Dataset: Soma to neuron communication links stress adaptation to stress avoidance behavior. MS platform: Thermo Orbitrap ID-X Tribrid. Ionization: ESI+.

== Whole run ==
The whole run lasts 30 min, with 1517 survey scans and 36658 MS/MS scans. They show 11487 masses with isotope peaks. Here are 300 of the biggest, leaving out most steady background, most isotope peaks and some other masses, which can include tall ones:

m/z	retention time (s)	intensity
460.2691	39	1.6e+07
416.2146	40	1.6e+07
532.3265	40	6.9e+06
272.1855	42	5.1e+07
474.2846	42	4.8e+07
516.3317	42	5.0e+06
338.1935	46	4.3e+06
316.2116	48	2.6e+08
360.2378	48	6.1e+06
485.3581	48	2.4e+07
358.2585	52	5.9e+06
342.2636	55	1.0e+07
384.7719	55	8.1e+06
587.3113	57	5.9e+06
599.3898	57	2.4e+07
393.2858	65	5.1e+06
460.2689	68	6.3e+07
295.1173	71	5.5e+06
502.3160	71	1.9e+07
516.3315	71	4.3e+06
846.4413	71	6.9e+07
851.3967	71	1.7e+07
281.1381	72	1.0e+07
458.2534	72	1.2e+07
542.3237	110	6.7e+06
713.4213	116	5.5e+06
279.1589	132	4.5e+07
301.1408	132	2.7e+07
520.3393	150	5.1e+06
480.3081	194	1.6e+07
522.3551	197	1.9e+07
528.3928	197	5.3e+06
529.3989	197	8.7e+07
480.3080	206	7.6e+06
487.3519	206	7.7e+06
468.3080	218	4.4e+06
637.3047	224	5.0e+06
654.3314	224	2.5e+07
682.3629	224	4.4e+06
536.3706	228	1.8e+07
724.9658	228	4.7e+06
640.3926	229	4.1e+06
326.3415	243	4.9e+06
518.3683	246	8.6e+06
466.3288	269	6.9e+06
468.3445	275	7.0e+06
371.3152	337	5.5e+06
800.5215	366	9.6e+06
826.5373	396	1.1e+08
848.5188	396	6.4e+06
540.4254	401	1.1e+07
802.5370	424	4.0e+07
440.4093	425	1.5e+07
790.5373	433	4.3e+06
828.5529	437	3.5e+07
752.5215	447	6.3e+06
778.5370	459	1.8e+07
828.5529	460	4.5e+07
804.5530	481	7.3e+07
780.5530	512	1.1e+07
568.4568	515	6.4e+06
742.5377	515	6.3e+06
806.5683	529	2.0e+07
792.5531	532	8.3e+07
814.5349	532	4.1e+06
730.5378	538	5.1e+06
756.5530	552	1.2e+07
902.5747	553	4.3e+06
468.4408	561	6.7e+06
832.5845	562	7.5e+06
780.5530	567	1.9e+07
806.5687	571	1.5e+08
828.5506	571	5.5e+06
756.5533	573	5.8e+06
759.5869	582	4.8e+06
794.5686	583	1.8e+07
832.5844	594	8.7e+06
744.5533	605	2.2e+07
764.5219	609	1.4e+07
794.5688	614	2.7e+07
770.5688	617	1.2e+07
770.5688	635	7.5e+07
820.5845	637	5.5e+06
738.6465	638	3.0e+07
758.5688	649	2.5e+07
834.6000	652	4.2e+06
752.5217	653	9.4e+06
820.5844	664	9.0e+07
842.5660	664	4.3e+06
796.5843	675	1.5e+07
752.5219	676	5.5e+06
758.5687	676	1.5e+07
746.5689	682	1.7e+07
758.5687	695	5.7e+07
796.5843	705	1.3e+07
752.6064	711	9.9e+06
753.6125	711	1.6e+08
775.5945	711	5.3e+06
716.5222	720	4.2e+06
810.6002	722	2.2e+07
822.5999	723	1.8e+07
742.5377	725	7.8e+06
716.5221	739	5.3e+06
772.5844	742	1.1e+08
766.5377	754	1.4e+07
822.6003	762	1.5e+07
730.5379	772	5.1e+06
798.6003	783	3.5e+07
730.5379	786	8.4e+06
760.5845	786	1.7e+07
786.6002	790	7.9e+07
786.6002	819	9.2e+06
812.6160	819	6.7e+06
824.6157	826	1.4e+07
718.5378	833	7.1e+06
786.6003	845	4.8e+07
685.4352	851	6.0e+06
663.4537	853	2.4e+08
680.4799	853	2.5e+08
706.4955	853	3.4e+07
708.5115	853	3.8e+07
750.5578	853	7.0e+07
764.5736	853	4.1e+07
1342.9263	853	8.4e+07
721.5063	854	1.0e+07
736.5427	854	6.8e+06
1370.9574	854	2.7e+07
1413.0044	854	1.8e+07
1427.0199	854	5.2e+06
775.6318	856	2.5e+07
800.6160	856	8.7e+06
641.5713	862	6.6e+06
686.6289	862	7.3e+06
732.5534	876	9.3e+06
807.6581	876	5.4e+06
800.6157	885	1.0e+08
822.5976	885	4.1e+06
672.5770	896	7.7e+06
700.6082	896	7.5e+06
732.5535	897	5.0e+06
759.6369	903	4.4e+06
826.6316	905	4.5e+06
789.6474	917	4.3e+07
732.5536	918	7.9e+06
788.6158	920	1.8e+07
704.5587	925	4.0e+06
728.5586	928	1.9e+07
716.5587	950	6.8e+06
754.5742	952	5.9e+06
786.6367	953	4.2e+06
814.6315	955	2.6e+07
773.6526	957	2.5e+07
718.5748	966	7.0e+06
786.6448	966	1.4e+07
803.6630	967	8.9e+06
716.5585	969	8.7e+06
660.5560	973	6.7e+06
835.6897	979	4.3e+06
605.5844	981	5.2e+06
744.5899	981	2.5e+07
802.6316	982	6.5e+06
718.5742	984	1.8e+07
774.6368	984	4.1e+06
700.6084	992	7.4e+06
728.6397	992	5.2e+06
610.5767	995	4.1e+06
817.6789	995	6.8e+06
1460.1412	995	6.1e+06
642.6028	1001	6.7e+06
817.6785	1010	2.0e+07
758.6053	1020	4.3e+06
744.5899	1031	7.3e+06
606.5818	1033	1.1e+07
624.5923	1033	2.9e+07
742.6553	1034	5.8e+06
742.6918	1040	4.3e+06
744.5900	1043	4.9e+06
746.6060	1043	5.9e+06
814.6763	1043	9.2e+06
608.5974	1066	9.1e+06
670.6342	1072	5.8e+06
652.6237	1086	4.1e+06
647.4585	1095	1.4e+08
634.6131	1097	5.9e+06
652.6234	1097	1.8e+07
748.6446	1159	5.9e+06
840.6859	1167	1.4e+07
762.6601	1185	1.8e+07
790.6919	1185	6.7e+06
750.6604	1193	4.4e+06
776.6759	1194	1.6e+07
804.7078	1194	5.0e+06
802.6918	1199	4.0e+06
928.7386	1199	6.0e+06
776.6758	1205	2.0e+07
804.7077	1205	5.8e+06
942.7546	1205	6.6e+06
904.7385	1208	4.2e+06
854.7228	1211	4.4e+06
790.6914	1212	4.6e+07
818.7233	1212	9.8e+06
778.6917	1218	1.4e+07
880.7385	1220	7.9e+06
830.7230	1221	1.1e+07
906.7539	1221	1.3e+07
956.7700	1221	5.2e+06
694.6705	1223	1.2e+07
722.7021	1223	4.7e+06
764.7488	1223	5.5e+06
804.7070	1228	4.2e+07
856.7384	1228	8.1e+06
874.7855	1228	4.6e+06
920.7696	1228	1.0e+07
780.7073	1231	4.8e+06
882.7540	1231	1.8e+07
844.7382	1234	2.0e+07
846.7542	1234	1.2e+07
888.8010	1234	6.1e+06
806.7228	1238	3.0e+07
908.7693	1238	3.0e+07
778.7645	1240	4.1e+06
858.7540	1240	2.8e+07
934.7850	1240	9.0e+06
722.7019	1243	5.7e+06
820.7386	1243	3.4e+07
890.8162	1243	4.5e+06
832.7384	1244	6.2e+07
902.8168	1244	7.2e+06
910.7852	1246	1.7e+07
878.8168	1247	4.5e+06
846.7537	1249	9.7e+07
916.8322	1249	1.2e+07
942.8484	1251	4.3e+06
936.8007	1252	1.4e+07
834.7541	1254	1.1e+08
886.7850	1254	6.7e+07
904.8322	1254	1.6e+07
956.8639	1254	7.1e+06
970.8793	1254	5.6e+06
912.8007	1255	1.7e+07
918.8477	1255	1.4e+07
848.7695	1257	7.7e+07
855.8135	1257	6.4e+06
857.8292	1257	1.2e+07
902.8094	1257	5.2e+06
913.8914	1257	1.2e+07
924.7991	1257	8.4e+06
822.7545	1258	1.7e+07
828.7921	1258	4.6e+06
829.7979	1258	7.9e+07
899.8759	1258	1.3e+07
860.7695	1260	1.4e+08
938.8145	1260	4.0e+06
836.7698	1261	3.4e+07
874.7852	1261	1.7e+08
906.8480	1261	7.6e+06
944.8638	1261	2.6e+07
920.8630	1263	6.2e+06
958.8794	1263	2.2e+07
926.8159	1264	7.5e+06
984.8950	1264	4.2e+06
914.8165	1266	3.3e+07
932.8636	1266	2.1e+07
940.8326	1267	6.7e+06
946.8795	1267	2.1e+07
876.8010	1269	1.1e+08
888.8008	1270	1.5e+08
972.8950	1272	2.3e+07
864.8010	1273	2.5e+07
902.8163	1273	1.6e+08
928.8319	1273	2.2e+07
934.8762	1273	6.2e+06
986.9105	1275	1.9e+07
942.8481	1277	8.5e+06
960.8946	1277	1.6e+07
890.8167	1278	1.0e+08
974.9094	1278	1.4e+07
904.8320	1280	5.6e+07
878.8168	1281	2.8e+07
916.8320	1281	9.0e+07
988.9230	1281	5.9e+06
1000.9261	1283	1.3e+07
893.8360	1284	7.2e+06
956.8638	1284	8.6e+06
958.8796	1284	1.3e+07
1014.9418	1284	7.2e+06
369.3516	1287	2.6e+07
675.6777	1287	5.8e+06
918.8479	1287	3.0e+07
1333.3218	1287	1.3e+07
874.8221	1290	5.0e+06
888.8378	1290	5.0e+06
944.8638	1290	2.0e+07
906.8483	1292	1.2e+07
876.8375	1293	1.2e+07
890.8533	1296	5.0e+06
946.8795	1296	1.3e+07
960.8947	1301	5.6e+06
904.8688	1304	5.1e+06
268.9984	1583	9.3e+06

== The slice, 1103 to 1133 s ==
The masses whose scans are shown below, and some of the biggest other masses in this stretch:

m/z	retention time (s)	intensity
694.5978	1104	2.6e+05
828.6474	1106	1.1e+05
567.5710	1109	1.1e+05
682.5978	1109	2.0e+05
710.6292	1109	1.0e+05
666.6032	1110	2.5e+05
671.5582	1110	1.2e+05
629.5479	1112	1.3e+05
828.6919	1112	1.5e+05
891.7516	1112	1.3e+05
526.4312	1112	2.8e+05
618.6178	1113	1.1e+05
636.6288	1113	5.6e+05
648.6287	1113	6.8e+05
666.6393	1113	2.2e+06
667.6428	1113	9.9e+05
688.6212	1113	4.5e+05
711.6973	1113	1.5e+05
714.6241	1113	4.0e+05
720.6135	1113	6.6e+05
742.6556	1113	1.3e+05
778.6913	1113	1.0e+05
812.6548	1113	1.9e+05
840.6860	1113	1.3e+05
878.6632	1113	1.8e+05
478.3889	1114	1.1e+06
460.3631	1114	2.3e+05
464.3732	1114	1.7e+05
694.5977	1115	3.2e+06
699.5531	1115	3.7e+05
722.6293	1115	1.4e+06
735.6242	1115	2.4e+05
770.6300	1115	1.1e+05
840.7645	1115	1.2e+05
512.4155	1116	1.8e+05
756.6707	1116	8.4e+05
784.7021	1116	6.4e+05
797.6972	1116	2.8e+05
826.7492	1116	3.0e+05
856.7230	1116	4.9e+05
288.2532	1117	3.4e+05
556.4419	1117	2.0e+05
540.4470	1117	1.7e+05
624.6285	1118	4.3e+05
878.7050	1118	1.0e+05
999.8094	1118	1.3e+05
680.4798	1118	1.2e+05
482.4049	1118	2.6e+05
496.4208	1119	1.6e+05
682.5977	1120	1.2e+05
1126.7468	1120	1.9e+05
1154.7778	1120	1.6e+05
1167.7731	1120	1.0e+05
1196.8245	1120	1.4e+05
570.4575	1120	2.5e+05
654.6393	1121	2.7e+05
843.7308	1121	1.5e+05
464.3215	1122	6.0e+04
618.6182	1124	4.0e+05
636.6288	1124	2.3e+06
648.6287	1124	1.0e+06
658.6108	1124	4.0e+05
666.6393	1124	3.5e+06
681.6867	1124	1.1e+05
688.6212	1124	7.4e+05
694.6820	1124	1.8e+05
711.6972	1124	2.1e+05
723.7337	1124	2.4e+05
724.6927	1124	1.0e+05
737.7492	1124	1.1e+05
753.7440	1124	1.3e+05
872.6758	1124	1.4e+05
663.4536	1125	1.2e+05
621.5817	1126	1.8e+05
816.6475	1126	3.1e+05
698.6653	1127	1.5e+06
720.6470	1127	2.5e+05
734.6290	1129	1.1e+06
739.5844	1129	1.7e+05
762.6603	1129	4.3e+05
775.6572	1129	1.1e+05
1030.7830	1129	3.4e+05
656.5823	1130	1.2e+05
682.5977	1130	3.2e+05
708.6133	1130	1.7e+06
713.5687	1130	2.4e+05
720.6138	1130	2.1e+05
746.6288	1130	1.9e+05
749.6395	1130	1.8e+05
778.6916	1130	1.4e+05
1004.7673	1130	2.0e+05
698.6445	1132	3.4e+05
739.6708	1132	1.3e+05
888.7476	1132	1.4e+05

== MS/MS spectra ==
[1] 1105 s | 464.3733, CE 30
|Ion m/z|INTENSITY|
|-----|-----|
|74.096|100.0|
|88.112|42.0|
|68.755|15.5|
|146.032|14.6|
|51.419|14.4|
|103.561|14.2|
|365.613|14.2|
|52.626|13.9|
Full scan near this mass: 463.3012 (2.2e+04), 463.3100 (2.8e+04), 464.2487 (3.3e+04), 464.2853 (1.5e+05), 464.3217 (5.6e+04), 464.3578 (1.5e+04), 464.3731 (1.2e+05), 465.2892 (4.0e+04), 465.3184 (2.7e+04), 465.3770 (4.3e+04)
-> Ion formula probably C28H50NO4+. The spectrum may be mixed.
Peaks:
- m/z 74.096 C4H12N+
- m/z 88.112 C5H14N+

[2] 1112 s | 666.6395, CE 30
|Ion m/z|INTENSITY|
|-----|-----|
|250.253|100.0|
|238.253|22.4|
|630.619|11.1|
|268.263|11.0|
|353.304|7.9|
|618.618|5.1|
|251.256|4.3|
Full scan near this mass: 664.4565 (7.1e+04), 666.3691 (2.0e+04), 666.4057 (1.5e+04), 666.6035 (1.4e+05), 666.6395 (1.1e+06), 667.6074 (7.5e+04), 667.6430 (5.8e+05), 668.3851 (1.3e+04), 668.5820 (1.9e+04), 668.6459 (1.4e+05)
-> Probably Cer 42:1;O3, C42H83NO4, as [M+H]+.
Peaks:
- m/z 238.253 C16H32N+
- m/z 250.253 C17H32N+
- m/z 268.263 C17H34NO+
- m/z 353.304 C22H41O3+
- m/z 618.618 C41H80NO2+ loss of CH4O2
- m/z 630.619 C42H80NO2+ loss of 2 H2O

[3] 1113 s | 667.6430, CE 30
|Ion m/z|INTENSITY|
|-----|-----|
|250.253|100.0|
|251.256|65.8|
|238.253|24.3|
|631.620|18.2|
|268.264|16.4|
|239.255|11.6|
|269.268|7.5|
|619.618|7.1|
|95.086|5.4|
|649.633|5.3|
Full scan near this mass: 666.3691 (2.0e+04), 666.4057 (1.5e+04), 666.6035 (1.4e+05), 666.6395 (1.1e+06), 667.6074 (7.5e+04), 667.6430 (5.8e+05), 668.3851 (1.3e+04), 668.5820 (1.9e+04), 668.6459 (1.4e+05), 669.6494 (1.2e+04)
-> Probably Cer 42:1;O3, C42H83NO4, as [M+H]+. The selected precursor is its M+1 isotope peak.

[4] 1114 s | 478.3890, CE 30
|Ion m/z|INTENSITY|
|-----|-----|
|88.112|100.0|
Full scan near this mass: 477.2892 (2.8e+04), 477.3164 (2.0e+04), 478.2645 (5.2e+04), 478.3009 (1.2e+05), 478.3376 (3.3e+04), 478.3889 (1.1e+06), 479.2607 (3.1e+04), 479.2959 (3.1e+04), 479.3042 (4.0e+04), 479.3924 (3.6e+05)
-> The ion is C29H52NO4+.
Peaks:
- m/z 88.112 C5H14N+

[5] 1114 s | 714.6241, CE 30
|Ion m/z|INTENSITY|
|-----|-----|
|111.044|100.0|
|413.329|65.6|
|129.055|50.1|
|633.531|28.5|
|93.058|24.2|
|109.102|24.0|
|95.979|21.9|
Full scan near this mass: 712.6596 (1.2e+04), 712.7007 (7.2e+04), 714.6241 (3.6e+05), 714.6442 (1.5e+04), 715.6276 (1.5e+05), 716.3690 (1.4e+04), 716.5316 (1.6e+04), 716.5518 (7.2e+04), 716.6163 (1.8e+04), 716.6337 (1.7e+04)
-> The ion is C42H84NO7+.
Peaks:
- m/z 109.102 C8H13+
- m/z 111.044 C6H7O2+
- m/z 129.055 C6H9O3+

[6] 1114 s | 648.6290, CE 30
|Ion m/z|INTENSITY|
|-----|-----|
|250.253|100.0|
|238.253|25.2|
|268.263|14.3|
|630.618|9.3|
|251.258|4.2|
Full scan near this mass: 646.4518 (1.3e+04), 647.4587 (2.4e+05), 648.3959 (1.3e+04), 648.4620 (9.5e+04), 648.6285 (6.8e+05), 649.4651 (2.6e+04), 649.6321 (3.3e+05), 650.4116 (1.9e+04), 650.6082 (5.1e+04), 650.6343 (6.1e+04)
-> Comes out with scan 2, and the two masses fit one molecule, C42H83NO4, as [M+H]+ there and [M+H-H2O]+ here. So this ion is probably C42H82NO3+.
Peaks:
- m/z 238.253 C16H32N+
- m/z 250.253 C17H32N+
- m/z 268.263 C17H34NO+
- m/z 630.618 C42H80NO2+ loss of H2O

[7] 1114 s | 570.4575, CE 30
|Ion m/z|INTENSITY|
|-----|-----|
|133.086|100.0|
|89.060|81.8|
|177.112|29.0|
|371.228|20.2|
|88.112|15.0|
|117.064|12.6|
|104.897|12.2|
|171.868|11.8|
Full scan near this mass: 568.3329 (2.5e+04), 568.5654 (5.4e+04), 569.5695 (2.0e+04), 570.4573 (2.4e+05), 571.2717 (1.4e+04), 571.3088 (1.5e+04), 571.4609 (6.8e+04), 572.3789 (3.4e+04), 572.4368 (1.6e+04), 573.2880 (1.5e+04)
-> C29H64NO9+; most likely C29H60O9 as [M+NH4]+. No structure assigned. Likely class: Organooxygen compounds.
Peaks:
- m/z 89.060 C4H9O2+
- m/z 133.086 C6H13O3+
- m/z 177.112 C8H17O4+
Candidates for C29H60O9 [M+NH4]+, with the chance of each:
- CCCCCCCCCCCC(C)OCCOCCOCCOCCOCCOCCOCCOCCO (0.26)
- CCCCCCCCCCCCCOCCOCCOCCOCCOCCOCCOCCOCCO (0.14)
- CCCCCCCCCCC(CC)OCCOCCOCCOCCOCCOCCOCCOCCO (in silico) (0.04)
- CCCCCCC(CCCCCC)OCCOCCOCCOCCOCCOCCOCCOCCO (in silico) (0.03)
- something else (0.53)

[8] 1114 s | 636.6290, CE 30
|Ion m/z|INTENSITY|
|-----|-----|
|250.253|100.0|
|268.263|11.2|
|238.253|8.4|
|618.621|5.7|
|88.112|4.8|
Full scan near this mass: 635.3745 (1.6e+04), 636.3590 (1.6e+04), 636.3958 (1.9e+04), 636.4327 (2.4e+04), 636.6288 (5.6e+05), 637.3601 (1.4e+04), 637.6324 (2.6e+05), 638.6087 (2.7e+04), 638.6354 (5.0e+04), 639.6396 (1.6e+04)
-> C41H82NO3+; most likely C41H81NO3 as [M+H]+. No structure assigned. Likely class: Sphingolipids.
Peaks:
- m/z 88.112 C5H14N+
- m/z 238.253 C16H32N+
- m/z 250.253 C17H32N+
- m/z 268.263 C17H34NO+

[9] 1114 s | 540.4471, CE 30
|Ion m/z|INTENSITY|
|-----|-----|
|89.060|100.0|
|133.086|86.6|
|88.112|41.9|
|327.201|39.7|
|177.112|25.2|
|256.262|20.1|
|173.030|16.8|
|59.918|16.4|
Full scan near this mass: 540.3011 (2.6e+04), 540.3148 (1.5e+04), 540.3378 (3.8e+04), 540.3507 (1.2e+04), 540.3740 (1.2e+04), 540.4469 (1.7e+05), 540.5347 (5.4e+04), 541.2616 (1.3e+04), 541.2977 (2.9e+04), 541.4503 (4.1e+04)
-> The ion is C28H62NO8+. Likely class: Organooxygen compounds.
Peaks:
- m/z 327.201 C14H31O8+

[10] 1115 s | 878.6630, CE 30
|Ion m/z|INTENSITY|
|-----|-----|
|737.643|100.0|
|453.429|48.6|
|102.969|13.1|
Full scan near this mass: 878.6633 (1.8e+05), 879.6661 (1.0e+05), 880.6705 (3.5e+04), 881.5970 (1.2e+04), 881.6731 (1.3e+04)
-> The ion is C51H93NO8P+. Likely class: Glycerophospholipids.
Peaks:
- m/z 453.429 C29H57O3+
- m/z 737.643 C49H85O4+

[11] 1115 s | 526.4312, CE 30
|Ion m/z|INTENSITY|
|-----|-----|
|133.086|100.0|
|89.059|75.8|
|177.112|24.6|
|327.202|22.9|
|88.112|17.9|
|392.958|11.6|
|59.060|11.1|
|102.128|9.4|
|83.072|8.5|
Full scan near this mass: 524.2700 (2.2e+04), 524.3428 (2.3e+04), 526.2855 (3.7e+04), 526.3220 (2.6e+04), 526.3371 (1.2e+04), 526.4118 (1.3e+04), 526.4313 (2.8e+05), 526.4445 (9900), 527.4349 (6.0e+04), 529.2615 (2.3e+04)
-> C27H60NO8+; most likely C27H56O8 as [M+NH4]+. No structure assigned. Likely class: Organooxygen compounds.
Peaks:
- m/z 327.202 C14H31O8+
Candidates for C27H56O8 [M+NH4]+, with the chance of each:
- CCCCCCCCCCCCCOCCOCCOCCOCCOCCOCCOCCO (0.19)
- CCCCCCCCCCCC(C)OCCOCCOCCOCCOCCOCCOCCO (in silico) (0.10)
- something else (0.71)

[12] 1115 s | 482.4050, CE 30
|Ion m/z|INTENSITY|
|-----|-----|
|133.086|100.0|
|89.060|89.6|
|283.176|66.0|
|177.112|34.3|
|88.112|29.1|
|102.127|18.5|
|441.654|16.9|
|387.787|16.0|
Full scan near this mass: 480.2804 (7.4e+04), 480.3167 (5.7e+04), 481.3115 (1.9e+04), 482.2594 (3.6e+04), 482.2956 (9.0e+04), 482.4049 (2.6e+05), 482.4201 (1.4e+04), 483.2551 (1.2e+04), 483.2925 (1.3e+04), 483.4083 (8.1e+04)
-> The ion is C25H56NO7+.
Peaks:
- m/z 283.176 C12H27O7+

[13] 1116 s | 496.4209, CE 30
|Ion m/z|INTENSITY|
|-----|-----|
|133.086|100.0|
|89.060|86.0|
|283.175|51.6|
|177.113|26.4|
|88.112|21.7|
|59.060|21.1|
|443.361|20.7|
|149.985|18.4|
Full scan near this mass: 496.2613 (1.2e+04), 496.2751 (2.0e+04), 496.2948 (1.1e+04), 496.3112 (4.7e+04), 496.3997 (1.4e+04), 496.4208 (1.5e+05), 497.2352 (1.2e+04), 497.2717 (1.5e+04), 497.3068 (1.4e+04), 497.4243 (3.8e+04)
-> The ion is C26H58NO7+.
Peaks:
- m/z 283.175 C12H27O7+

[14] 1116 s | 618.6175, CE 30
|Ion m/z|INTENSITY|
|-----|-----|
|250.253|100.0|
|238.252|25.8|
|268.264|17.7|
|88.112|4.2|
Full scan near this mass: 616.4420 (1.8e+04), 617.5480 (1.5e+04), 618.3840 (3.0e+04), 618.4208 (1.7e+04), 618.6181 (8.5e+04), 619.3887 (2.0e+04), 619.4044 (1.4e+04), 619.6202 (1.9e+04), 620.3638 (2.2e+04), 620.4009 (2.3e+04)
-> Appears at about the same time as scan 8, and together they fit one molecule, C41H81NO3, as [M+H]+ there and [M+H-H2O]+ here. [M+H-H2O]+ of Cer 41:1;O2, C41H81NO3.
Peaks:
- m/z 88.112 C5H14N+
- m/z 238.252 C16H32N+
- m/z 250.253 C17H32N+

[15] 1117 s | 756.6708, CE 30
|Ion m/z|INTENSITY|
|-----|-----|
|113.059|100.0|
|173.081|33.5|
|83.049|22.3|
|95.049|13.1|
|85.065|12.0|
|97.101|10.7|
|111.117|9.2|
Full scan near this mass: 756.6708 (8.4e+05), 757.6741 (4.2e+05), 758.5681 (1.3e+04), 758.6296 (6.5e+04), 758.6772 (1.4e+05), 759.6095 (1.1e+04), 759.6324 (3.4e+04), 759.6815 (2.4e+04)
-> Ion formula probably C45H90NO7+.
Peaks:
- m/z 83.049 C5H7O+
- m/z 85.065 C5H9O+
- m/z 95.049 C6H7O+
- m/z 97.101 C7H13+
- m/z 111.117 C8H15+
- m/z 113.059 C6H9O2+
- m/z 173.081 C8H13O4+

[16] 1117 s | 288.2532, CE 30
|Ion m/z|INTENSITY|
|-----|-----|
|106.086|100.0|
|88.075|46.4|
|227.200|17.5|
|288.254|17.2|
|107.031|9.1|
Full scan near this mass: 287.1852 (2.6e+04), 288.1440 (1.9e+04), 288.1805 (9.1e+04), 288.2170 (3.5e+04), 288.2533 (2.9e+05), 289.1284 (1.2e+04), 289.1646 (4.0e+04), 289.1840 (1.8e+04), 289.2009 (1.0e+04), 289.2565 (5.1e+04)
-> Lauryl diethanolamide, CCCCCCCCCCCC(=O)N(CCO)CCO or a close isomer (C16H33NO3, [M+H]+). Likely class: Fatty Acyls.
Peaks:
- m/z 88.075 C4H10NO+
- m/z 106.086 C4H12NO2+
- m/z 227.200 C14H27O2+ loss of C2H7NO
- m/z 288.254 precursor
Candidates for C16H33NO3 [M+H]+, with the chance of each:
- Lauryl diethanolamide, CCCCCCCCCCCC(=O)N(CCO)CCO (0.16)
- something else (0.84)

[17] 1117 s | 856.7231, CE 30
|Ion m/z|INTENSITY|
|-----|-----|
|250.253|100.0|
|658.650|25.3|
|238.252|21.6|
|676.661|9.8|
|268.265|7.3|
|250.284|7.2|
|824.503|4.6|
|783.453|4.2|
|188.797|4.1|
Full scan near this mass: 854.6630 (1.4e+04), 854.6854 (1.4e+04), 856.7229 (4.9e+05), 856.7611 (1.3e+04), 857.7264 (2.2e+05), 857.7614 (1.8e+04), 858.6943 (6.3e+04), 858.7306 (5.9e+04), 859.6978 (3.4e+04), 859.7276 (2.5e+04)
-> [M+H]+ of HexCer 44:1;O3, C50H97NO9.
Peaks:
- m/z 238.252 C16H32N+
- m/z 250.253 C17H32N+
- m/z 658.650 C44H84NO2+

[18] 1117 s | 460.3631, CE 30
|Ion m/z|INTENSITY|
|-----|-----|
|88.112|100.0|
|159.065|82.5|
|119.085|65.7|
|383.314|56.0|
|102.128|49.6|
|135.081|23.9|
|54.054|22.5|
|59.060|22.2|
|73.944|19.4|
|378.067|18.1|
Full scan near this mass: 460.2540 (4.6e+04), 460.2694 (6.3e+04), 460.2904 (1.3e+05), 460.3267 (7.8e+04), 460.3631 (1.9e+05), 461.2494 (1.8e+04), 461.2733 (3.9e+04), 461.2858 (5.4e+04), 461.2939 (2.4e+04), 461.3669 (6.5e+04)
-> The ion is C25H50NO6+.
Peaks:
- m/z 119.085 C9H11+
- m/z 135.081 C9H11O+
- m/z 159.065 C7H11O4+
- m/z 383.314 C23H43O4+ loss of C2H7NO2

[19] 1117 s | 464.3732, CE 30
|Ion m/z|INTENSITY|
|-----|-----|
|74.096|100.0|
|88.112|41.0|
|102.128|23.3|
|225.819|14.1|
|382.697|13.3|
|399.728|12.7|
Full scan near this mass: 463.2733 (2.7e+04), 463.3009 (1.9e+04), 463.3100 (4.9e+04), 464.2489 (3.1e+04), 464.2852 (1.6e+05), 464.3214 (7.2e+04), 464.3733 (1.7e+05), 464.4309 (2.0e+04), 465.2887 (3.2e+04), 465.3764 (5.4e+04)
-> The ion is C28H50NO4+.
Peaks:
- m/z 74.096 C4H12N+
- m/z 88.112 C5H14N+
- m/z 102.128 C6H16N+

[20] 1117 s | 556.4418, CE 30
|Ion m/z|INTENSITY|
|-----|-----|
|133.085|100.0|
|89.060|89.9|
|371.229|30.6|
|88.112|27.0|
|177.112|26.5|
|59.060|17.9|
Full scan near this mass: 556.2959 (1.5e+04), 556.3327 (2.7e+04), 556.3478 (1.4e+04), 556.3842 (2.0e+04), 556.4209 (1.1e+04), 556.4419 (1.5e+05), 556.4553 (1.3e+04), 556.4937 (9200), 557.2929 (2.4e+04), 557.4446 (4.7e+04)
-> The ion is C28H62NO9+. Likely class: Organooxygen compounds.
Peaks:
- m/z 89.060 C4H9O2+
- m/z 133.085 C6H13O3+
- m/z 177.112 C8H17O4+

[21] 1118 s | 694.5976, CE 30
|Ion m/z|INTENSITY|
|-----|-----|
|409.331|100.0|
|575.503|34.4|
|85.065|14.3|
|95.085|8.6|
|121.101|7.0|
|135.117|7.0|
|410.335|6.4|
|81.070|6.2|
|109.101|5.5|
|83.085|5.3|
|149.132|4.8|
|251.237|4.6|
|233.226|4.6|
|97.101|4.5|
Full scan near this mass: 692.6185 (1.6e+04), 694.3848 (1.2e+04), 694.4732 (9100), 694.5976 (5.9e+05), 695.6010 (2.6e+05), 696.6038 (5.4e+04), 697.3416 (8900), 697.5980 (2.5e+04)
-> C42H80NO6+; most likely C42H76O6 as [M+NH4]+. No structure assigned. Likely class: Glycerolipids.
Peaks:
- m/z 81.070 C6H9+
- m/z 83.085 C6H11+
- m/z 85.065 C5H9O+
- m/z 95.085 C7H11+
- m/z 97.101 C7H13+
- m/z 109.101 C8H13+
- m/z 121.101 C9H13+
- m/z 135.117 C10H15+
- m/z 149.132 C11H17+
- m/z 233.226 C17H29+
- m/z 251.237 C17H31O+
- m/z 409.331 C25H45O4+
- m/z 575.503 C37H67O4+

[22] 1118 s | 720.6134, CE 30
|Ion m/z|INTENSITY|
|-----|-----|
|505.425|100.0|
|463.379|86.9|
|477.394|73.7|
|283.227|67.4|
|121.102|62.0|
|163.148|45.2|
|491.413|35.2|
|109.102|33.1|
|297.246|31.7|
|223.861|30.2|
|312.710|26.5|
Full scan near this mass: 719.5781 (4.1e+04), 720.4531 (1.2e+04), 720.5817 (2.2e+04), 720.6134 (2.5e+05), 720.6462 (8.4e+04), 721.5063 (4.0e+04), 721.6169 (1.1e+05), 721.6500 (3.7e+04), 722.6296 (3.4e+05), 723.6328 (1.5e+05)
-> Lipid: TG 41:3 (C44H78O6, [M+NH4]+). Sum composition; the individual chains are not resolved.
Peaks:
- m/z 109.102 C8H13+
- m/z 121.102 C9H13+
- m/z 163.148 C12H19+
- m/z 283.227 C17H31O3+
- m/z 463.379 C29H51O4+
- m/z 477.394 C30H53O4+
- m/z 505.425 C32H57O4+

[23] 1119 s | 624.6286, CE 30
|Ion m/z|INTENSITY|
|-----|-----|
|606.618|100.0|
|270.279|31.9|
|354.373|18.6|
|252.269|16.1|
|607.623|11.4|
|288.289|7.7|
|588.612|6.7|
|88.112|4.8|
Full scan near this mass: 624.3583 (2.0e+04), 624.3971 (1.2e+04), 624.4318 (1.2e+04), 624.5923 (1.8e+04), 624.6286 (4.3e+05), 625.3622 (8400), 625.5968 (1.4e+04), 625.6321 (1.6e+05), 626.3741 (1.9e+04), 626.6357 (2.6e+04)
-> C40H82NO3+; most likely C40H81NO3 as [M+H]+. No structure assigned. Likely class: Sphingolipids.
Peaks:
- m/z 88.112 C5H14N+
- m/z 252.269 C17H34N+
- m/z 270.279 C17H36NO+
- m/z 288.289 C17H38NO2+
- m/z 354.373 C23H48NO+
- m/z 606.618 C40H80NO2+ loss of H2O

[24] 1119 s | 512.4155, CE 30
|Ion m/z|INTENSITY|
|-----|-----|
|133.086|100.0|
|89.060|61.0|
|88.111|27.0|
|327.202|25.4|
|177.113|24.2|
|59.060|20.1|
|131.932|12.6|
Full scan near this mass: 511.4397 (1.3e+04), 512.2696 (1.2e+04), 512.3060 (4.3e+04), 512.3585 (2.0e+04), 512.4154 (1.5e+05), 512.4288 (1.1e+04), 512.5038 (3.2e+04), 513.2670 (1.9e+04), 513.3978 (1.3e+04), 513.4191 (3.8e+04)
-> The ion is C26H58NO8+. Likely class: Organooxygen compounds.
Peaks:
- m/z 89.060 C4H9O2+
- m/z 133.086 C6H13O3+
- m/z 177.113 C8H17O4+
- m/z 327.202 C14H31O8+

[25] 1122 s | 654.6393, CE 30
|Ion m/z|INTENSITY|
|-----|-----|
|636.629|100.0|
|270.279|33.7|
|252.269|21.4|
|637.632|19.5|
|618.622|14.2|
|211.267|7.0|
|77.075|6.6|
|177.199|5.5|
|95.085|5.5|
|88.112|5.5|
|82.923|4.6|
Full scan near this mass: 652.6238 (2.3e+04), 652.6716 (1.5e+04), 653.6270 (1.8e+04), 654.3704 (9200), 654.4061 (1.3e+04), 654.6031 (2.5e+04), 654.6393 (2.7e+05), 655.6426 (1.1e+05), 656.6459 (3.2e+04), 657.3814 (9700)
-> Ion formula probably C41H84NO4+. A better scan would help confirm this.
Peaks:
- m/z 88.112 C5H14N+
- m/z 95.085 C7H11+
- m/z 270.279 C17H36NO+
- m/z 636.629 C41H82NO3+ loss of H2O

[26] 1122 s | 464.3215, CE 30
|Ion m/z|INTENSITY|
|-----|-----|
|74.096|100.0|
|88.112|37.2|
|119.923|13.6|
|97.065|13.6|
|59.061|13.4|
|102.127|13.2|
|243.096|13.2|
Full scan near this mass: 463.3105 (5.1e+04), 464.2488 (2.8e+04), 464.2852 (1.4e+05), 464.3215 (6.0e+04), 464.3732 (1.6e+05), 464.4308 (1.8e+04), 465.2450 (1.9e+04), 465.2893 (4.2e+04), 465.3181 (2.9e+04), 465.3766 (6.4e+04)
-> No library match. Ranked ion formulas (unconfirmed): C23H46NO8+ 0.36. By mass alone: 102.127 C6H16N+, 88.112 C5H14N+, 74.096 C4H12N+, 59.061 C2H7N2+. The spectrum may be mixed.

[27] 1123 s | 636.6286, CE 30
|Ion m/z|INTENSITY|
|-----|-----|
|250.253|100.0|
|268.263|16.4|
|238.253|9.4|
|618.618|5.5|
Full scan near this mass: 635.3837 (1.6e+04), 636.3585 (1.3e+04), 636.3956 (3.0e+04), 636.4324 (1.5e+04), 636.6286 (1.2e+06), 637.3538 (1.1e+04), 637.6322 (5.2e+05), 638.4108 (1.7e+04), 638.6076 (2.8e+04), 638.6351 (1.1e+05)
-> The ion is C41H82NO3+.
Peaks:
- m/z 238.253 C16H32N+
- m/z 250.253 C17H32N+
- m/z 268.263 C17H34NO+
- m/z 618.618 C41H80NO2+ loss of H2O

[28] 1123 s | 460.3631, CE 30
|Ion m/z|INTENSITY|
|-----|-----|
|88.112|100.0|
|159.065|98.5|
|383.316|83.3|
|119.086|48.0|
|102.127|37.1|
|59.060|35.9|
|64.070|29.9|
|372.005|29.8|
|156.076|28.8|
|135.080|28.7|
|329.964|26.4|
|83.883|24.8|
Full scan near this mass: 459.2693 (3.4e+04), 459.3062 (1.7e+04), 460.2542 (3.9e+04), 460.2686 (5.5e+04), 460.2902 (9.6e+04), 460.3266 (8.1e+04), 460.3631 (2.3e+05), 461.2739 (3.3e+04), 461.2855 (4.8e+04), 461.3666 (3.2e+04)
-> The ion is C25H50NO6+.
Peaks:
- m/z 119.086 C9H11+
- m/z 135.080 C9H11O+
- m/z 159.065 C7H11O4+
- m/z 383.316 C23H43O4+ loss of C2H7NO2

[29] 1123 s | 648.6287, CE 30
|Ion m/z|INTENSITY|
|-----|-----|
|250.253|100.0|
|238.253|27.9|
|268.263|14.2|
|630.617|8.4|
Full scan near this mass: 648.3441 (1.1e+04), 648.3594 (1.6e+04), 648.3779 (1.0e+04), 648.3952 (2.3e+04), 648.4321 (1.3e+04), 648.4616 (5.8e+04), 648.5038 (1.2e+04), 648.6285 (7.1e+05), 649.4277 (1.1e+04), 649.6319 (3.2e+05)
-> C42H82NO3+; most likely C42H81NO3 as [M+H]+. No structure assigned. Likely class: Sphingolipids.
Peaks:
- m/z 238.253 C16H32N+
- m/z 250.253 C17H32N+
- m/z 268.263 C17H34NO+
- m/z 630.617 C42H80NO2+ loss of H2O

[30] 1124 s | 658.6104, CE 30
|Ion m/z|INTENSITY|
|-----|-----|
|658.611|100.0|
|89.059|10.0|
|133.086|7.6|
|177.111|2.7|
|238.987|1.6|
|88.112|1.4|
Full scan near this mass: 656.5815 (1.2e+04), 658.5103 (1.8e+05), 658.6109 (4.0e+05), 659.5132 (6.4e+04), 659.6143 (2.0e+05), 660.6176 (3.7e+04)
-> Elutes with scan 27, and the two masses fit one molecule, C41H81NO3, as [M+H]+ there and [M+Na]+ here. Tentatively the lipid Cer 41:1;O2 (C41H81NO3, [M+Na]+).
Peaks:
- m/z 88.112 C5H14N+
- m/z 658.611 precursor

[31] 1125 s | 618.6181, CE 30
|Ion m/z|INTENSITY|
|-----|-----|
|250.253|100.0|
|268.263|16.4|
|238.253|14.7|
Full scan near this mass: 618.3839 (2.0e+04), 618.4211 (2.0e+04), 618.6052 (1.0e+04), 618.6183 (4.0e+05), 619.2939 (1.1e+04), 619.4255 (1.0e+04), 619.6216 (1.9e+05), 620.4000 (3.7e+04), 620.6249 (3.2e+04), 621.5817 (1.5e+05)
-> Elutes with scan 27, and together they fit one molecule, C41H81NO3, as [M+H]+ there and [M+H-H2O]+ here. The ion is then C41H80NO2+.
Peaks:
- m/z 238.253 C16H32N+
- m/z 250.253 C17H32N+
- m/z 268.263 C17H34NO+

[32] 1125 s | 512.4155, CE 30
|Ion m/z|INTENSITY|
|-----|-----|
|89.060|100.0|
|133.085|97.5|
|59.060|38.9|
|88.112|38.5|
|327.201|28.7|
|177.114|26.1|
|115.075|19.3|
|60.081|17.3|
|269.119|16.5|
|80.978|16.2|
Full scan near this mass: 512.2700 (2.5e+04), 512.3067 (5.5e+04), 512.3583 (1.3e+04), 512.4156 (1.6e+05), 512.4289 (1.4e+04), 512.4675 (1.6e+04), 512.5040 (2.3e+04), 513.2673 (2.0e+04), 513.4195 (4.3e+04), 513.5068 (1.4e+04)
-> The ion is C26H58NO8+.
Peaks:
- m/z 89.060 C4H9O2+
- m/z 115.075 C6H11O2+
- m/z 133.085 C6H13O3+
- m/z 177.114 C11H15NO+•
- m/z 327.201 C14H31O8+

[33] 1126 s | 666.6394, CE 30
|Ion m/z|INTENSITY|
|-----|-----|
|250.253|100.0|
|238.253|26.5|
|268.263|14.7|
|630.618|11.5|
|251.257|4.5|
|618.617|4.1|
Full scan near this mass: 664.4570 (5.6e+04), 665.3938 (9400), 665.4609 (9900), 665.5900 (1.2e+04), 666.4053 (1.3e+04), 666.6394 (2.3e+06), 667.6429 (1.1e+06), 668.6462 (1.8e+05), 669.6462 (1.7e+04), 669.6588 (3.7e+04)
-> Probably Cer 42:1;O3, C42H83NO4, as [M+H]+.
Peaks:
- m/z 238.253 C16H32N+
- m/z 250.253 C17H32N+
- m/z 268.263 C17H34NO+
- m/z 618.617 C41H80NO2+ loss of CH4O2
- m/z 630.618 C42H80NO2+ loss of 2 H2O

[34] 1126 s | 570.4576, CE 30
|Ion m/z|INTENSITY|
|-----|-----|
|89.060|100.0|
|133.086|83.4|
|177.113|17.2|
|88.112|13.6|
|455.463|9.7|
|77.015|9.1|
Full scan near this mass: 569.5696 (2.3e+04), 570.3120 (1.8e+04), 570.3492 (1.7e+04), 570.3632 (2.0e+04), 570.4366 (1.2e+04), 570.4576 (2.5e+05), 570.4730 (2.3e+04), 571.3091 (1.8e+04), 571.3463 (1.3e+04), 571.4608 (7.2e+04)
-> C29H64NO9+; most likely C29H60O9 as [M+NH4]+. No structure assigned. Likely class: Organooxygen compounds.
Peaks:
- m/z 89.060 C4H9O2+
- m/z 133.086 C6H13O3+
- m/z 177.113 C8H17O4+
Candidates for C29H60O9 [M+NH4]+, with the chance of each:
- CCCCCCCCCCCC(C)OCCOCCOCCOCCOCCOCCOCCOCCO (0.26)
- CCCCCCCCCCCCCOCCOCCOCCOCCOCCOCCOCCOCCO (0.14)
- CCCCCCCCCCC(CC)OCCOCCOCCOCCOCCOCCOCCOCCO (in silico) (0.04)
- CCCCCCC(CCCCCC)OCCOCCOCCOCCOCCOCCOCCOCCO (in silico) (0.03)
- something else (0.53)

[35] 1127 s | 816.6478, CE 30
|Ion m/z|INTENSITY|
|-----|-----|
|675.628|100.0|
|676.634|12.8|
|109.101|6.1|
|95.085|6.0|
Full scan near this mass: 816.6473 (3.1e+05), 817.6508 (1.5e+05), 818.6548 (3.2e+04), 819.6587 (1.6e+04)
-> [M+H]+ of PE 41:1, C46H90NO8P (rule-based lipid annotation). Only the total of carbons and double bonds is known.
Peaks:
- m/z 95.085 C7H11+
- m/z 109.101 C8H13+
- m/z 675.628 C44H83O4+
- m/z 676.634 C40H87NO4P+

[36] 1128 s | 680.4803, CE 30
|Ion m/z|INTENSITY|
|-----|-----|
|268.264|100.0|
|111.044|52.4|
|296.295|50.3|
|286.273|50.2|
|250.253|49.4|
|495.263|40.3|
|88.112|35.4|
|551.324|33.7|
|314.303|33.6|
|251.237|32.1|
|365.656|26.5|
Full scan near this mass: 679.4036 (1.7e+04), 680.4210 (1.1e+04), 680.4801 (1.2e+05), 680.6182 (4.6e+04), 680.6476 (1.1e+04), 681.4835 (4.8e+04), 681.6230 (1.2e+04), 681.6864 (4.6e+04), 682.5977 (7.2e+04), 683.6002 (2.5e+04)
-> The ion is C42H67NO4P+. This ion alone may not settle the call.

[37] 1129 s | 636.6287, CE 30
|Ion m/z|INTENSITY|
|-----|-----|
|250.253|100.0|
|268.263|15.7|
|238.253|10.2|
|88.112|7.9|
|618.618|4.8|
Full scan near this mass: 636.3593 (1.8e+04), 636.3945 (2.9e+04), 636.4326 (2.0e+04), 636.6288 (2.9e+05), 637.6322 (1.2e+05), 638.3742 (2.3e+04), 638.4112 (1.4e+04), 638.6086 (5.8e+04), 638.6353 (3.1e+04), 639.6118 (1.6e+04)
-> Comes out with scan 30, and the two masses fit one molecule, C41H81NO3, as [M+Na]+ there and [M+H]+ here. That would make the ion C41H82NO3+.
Peaks:
- m/z 88.112 C5H14N+
- m/z 238.253 C16H32N+
- m/z 250.253 C17H32N+
- m/z 268.263 C17H34NO+
- m/z 618.618 C41H80NO2+ loss of H2O

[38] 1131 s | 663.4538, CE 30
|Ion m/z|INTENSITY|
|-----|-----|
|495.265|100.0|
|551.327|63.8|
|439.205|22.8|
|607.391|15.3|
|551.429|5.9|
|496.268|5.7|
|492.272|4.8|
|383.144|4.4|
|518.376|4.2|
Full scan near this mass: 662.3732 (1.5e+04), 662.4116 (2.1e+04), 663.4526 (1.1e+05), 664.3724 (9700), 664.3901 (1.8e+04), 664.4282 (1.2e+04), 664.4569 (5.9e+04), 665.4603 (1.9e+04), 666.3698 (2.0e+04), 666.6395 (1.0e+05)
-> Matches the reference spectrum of Tris(2,4-di-tert-butylphenyl)phosphate. Formula C42H63O4P, ion [M+H]+, structure c1(C(C)(C)C)cc(C(C)(C)C)ccc1OP(=O)(Oc1ccc(C(C)(C)C)cc1C(C)(C)C)Oc1ccc(C(C)(C)C)cc1C(C)(C)C. Belongs to Organic acids and derivatives / Organic phosphoric acids and derivatives.
Peaks:
- m/z 495.265 C30H40O4P+
- m/z 551.327 C34H48O4P+
- m/z 607.391 C38H56O4P+ loss of C4H8

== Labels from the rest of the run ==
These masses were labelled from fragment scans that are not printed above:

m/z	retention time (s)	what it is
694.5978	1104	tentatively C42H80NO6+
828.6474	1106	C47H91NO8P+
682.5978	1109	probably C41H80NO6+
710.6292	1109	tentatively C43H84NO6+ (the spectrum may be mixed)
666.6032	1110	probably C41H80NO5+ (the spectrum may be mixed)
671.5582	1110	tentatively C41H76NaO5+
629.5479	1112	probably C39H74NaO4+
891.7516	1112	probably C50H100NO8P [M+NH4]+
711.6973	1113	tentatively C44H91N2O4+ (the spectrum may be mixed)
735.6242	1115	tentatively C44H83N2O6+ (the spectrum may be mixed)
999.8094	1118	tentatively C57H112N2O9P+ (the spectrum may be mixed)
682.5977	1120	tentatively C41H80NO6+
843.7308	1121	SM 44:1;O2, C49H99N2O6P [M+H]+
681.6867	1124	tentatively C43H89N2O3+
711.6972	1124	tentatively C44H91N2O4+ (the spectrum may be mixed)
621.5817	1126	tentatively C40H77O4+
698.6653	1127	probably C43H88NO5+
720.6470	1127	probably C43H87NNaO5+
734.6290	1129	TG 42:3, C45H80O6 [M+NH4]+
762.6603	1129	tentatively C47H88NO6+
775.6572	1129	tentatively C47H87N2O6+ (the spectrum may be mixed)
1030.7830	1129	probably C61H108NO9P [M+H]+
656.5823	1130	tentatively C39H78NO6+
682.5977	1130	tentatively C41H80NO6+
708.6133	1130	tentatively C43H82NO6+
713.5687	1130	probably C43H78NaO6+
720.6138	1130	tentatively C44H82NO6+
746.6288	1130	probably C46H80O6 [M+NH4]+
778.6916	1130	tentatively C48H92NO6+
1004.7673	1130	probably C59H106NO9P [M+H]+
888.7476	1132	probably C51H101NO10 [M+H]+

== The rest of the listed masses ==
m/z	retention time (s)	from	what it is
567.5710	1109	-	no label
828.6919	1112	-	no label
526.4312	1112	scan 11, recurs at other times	probably C27H56O8 [M+NH4]+ (perhaps background, or a peak's tail)
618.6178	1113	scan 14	Cer 41:1;O2, C41H81NO3 [M+H-H2O]+
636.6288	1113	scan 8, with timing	probably [M+H]+ of the molecule that gives 618.6178 (Cer 41:1;O2)
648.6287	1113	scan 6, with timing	probably [M+H-H2O]+ of the molecule that gives 666.6393 (likely Cer 42:1;O3)
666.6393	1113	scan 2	likely Cer 42:1;O3, C42H83NO4 [M+H]+
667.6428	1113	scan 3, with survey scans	probably an isotope peak of 666.6393
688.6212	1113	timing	probably [M+Na]+ of the molecule that gives 666.6393 (likely Cer 42:1;O3)
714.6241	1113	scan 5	C42H84NO7+
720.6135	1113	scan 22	TG 41:3, C44H78O6 [M+NH4]+
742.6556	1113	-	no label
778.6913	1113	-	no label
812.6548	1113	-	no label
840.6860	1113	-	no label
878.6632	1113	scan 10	C51H93NO8P+
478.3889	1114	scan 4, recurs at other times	C29H52NO4+ (perhaps background, or a peak's tail)
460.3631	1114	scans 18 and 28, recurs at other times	C25H50NO6+ (perhaps background, or a peak's tail)
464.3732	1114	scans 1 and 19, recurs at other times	tentatively C28H50NO4+ (the spectrum may be mixed) (perhaps background, or a peak's tail)
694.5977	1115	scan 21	probably C42H76O6 [M+NH4]+
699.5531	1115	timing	probably [M+Na]+ of the molecule that gives 694.5977 (C42H76O6)
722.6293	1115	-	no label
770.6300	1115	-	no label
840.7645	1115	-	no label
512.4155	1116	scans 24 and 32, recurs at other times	C26H58NO8+ (perhaps background, or a peak's tail)
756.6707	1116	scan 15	tentatively C45H90NO7+
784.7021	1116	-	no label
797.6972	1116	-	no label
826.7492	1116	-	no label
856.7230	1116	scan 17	HexCer 44:1;O3, C50H97NO9 [M+H]+
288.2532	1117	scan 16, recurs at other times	Lauryl diethanolamide or an isomer, C16H33NO3 [M+H]+, usually a lab contaminant (perhaps background, or a peak's tail)
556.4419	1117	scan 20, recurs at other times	C28H62NO9+ (perhaps background, or a peak's tail)
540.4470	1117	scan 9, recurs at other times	C28H62NO8+ (perhaps background, or a peak's tail)
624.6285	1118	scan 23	probably C40H81NO3 [M+H]+
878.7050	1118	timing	probably [M+Na]+ of the molecule that gives 856.7230 (HexCer 44:1;O3)
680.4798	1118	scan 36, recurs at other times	probably C42H67NO4P+ (perhaps background, or a peak's tail)
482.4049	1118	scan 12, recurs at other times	C25H56NO7+ (perhaps background, or a peak's tail)
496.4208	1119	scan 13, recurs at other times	C26H58NO7+ (perhaps background, or a peak's tail)
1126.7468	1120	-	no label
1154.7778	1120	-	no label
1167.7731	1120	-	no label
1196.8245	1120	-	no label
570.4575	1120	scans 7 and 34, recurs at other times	probably C29H60O9 [M+NH4]+ (perhaps background, or a peak's tail)
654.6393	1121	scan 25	tentatively C41H84NO4+
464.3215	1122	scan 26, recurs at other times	no label (perhaps background, or a peak's tail)
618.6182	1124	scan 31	C41H80NO2+
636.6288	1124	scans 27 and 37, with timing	probably [M+H]+ of the molecule that gives 658.6108 (tentatively Cer 41:1;O2)
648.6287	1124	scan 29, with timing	probably [M+H-H2O]+ of the molecule that gives 666.6393 (likely Cer 42:1;O3)
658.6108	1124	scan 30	tentatively Cer 41:1;O2, C41H81NO3 [M+Na]+
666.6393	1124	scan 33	likely Cer 42:1;O3, C42H83NO4 [M+H]+
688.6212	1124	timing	probably [M+Na]+ of the molecule that gives 666.6393 (likely Cer 42:1;O3)
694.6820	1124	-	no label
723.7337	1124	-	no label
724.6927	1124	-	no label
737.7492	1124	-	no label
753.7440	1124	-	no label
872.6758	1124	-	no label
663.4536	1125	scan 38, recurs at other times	putatively Tris(2,4-di-tert-butylphenyl)phosphate, C42H63O4P [M+H]+, usually a lab contaminant (perhaps background, or a peak's tail)
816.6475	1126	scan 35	PE 41:1, C46H90NO8P [M+H]+
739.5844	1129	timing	probably [M+Na]+ of the molecule that gives 734.6290 (TG 42:3)
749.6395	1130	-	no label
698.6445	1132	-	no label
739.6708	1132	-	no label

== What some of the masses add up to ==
- At 1113 s, 3 masses probably come from one molecule, likely Cer 42:1;O3 (C42H83NO4): 666.6393 [M+H]+, 688.6212 [M+Na]+ and 648.6287 [M+H-H2O]+.
- At 1113 s, 2 masses probably come from one molecule, Cer 41:1;O2 (C41H81NO3): 618.6178 [M+H-H2O]+ and 636.6288 [M+H]+.
- At 1115 s, 2 masses probably come from one molecule, C42H76O6: 694.5977 [M+NH4]+ and 699.5531 [M+Na]+.
- At 1116 s, 2 masses probably come from one molecule, HexCer 44:1;O3 (C50H97NO9): 856.7230 [M+H]+ and 878.7050 [M+Na]+.
- At 1124 s, 3 masses probably come from one molecule, likely Cer 42:1;O3 (C42H83NO4): 666.6393 [M+H]+, 688.6212 [M+Na]+ and 648.6287 [M+H-H2O]+.
- At 1124 s, 2 masses probably come from one molecule, tentatively Cer 41:1;O2 (C41H81NO3): 658.6108 [M+Na]+ and 636.6288 [M+H]+.
- At 1129 s, 2 masses probably come from one molecule, TG 42:3 (C45H80O6): 734.6290 [M+NH4]+ and 739.5844 [M+Na]+.